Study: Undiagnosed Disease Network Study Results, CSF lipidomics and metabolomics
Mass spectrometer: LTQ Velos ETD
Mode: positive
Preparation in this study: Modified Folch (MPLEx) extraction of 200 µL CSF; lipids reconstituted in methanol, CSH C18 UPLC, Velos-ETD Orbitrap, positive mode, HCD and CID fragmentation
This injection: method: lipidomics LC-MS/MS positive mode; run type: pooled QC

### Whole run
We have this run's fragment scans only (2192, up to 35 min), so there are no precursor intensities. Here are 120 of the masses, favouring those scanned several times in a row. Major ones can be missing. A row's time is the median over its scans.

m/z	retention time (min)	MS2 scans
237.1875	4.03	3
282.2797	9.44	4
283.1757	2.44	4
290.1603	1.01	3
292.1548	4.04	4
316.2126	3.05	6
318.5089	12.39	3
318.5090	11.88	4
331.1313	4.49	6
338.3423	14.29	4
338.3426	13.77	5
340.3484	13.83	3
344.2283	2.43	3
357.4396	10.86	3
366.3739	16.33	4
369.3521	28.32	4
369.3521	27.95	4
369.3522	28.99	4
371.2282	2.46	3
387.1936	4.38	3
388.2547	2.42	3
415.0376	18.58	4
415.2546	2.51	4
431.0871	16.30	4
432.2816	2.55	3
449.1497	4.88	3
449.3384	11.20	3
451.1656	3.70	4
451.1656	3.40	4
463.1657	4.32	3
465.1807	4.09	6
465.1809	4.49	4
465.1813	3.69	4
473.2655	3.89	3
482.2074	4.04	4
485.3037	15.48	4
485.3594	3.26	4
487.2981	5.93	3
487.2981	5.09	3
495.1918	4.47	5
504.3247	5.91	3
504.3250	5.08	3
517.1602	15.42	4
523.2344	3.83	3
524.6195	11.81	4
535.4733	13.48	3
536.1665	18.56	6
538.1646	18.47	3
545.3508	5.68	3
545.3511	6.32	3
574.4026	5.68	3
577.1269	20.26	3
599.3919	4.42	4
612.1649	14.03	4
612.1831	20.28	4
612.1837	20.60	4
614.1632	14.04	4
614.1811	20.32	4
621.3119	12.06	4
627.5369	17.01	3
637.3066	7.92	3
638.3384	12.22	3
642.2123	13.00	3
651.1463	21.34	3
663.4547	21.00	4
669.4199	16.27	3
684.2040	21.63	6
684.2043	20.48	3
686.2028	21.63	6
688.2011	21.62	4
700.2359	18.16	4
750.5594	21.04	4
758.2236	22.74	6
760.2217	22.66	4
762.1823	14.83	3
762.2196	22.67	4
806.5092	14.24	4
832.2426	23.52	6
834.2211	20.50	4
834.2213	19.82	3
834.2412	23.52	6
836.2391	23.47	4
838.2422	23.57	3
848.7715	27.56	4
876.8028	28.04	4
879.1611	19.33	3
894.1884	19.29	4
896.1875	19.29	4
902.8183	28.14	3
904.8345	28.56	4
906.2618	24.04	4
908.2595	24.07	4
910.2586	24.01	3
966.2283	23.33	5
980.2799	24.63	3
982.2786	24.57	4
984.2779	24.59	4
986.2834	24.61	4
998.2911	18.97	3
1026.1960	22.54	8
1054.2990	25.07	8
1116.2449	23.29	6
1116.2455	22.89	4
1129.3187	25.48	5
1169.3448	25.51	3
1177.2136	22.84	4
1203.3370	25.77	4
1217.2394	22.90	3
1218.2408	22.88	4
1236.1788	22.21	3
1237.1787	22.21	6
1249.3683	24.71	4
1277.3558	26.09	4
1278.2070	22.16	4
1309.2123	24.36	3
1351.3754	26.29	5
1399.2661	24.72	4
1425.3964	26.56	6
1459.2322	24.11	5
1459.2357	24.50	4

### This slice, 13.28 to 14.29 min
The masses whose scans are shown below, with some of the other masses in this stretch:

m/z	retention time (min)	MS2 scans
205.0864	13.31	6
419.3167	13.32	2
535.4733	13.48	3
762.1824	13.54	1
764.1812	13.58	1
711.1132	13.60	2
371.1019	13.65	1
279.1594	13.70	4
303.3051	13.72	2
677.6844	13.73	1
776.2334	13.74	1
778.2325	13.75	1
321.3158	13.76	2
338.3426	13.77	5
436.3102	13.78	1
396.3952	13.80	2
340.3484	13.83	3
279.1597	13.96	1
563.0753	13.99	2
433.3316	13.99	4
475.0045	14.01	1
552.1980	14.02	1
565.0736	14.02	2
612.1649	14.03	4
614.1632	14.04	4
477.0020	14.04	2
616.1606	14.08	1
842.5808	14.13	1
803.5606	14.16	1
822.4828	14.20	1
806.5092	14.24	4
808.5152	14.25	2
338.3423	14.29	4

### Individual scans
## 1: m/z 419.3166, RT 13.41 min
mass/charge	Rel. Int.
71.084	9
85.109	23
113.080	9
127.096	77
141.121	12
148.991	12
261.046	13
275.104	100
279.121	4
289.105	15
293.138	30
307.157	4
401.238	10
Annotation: Composition C26H43O4+; not identified further. A better scan would help confirm this. Some main peaks are unassigned, so the spectrum may be mixed.

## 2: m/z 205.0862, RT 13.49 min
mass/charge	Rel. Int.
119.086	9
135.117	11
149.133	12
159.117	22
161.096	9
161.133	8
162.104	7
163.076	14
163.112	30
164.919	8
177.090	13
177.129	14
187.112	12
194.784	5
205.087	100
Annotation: Composition C12H13O3+; not identified further. A better scan would help confirm this.

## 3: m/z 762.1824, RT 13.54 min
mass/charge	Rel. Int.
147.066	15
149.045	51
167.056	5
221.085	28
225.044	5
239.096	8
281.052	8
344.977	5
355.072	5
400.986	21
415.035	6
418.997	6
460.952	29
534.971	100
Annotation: Low-mass fragments fit 149.045 C5H9O5+, 147.066 C6H11O4+.

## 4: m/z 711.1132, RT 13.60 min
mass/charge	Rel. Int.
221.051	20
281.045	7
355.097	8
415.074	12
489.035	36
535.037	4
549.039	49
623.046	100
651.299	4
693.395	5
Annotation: Likely siloxane background ion. A better scan would help confirm this.

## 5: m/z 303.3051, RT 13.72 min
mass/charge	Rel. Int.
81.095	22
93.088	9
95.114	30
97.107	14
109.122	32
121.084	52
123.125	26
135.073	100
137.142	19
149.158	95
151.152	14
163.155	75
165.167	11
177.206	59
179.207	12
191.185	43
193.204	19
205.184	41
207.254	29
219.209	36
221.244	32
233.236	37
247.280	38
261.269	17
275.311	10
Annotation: Composition C22H39+; not identified further. A better scan would help confirm this. Some main peaks are unassigned, so the spectrum may be mixed.

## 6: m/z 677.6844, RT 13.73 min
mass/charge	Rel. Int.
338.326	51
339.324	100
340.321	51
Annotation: Tentative composition C44H87N2O2+. What was isolated is the M+2 isotope of that ion.

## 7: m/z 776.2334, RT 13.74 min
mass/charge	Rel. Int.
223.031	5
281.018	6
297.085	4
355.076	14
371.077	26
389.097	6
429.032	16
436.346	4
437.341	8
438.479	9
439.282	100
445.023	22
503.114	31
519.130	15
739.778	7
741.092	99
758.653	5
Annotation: Likely siloxane background ion. A better scan would help confirm this.

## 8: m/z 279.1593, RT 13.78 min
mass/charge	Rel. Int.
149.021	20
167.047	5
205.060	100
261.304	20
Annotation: Composition C16H23O4+; not identified further. A better scan would help confirm this. Some main peaks are unassigned, so the spectrum may be mixed.

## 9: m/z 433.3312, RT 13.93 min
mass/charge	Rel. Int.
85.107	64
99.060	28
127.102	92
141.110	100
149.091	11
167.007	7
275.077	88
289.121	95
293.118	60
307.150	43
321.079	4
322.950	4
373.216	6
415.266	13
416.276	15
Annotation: Tentative composition C27H45O4+. A better scan would help confirm this. Some main peaks are unassigned, so the spectrum may be mixed.

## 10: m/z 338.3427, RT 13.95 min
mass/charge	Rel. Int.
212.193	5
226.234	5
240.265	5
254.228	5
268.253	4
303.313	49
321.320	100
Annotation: Composition C22H44NO+; not identified further. A better scan would help confirm this.

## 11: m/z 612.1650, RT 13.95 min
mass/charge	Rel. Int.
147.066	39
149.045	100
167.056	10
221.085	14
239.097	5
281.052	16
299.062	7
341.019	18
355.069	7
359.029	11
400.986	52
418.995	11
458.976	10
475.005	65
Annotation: Likely siloxane background ion.

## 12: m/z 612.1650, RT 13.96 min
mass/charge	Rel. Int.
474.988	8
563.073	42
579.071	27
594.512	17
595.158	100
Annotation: Likely siloxane background ion. A better scan would help confirm this.

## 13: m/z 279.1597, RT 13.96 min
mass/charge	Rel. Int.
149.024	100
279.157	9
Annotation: C16H23O4+; most likely C16H22O4 as [M+H]+. No structure assigned.
Chance of each structure for C16H22O4 [M+H]+:
- Dibutyl phthalate, CCCCOC(=O)c1ccccc1C(=O)OCCCC: 20%
- Diisobutyl phthalate, CC(C)COC(=O)c1ccccc1C(=O)OCC(C)C: 7%
- Octyl hydrogen phthalate, CCCCCCCCOC(=O)c1ccccc1C(=O)O: 6%
- other: 67%
Peak assignments:
- 149.024 C8H5O3+
- 279.157 C16H23O4+ (precursor)

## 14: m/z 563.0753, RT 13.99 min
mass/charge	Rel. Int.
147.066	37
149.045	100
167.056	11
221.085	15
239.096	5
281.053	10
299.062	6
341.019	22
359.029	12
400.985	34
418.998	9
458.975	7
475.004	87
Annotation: Likely siloxane background ion.

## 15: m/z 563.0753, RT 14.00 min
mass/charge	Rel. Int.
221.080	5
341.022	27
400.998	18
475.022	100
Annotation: Likely siloxane background ion. A better scan would help confirm this.

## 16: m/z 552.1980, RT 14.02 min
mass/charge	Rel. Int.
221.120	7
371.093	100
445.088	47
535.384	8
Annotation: Likely siloxane background ion. A better scan would help confirm this.

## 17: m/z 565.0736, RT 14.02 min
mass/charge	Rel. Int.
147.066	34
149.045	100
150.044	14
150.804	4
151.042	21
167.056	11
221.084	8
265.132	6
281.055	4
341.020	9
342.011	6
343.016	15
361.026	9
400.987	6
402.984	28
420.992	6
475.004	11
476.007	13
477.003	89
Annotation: Likely siloxane background ion.

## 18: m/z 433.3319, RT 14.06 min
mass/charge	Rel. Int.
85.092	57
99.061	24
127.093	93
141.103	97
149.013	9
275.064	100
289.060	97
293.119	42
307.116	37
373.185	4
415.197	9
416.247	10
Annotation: Tentative composition C27H45O4+. A better scan would help confirm this. Some main peaks are unassigned, so the spectrum may be mixed.

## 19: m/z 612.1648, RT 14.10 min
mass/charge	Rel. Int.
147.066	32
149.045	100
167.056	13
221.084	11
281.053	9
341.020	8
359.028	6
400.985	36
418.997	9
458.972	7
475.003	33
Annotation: Likely siloxane background ion.

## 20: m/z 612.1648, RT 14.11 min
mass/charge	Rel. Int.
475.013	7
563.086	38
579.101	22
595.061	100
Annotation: Likely siloxane background ion. A better scan would help confirm this.

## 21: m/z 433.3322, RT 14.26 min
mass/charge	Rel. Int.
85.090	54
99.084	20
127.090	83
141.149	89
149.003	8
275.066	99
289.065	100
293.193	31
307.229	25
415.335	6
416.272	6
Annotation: Tentative composition C27H45O4+. A better scan would help confirm this. Some main peaks are unassigned, so the spectrum may be mixed.

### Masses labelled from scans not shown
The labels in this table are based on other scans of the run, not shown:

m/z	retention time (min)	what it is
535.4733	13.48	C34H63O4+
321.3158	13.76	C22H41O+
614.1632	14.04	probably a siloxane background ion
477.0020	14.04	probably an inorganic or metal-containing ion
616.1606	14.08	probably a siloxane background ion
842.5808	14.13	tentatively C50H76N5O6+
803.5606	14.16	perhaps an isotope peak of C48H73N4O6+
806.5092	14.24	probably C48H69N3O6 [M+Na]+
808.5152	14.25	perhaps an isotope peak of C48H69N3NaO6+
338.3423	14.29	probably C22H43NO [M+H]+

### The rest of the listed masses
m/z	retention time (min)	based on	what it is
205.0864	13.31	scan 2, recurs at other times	probably C12H13O3+ (perhaps background, or a peak's tail)
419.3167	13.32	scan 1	probably C26H43O4+ (the spectrum may be mixed)
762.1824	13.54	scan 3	not assigned
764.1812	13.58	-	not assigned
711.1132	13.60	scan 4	probably a siloxane background ion
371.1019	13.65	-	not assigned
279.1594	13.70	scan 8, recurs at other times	probably C16H23O4+ (the spectrum may be mixed) (perhaps background, or a peak's tail)
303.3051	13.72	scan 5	probably C22H39+ (the spectrum may be mixed)
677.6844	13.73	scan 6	perhaps an isotope peak of C44H87N2O2+
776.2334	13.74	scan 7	probably a siloxane background ion
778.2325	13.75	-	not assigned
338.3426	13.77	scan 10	probably C22H44NO+
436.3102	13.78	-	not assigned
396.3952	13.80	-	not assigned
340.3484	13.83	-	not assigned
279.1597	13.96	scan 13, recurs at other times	probably C16H22O4 [M+H]+ (perhaps background, or a peak's tail)
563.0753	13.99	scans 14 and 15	probably a siloxane background ion
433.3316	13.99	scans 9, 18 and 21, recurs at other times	tentatively C27H45O4+ (the spectrum may be mixed) (perhaps background, or a peak's tail)
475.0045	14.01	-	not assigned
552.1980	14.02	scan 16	probably a siloxane background ion
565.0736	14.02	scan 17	probably a siloxane background ion
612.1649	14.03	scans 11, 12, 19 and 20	probably a siloxane background ion
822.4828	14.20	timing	probably [M+K]+ of the molecule that gives 806.5092 (C48H69N3O6)

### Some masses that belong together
- At 14.24 min, 2 masses probably come from one molecule, C48H69N3O6: 806.5092 [M+Na]+ and 822.4828 [M+K]+.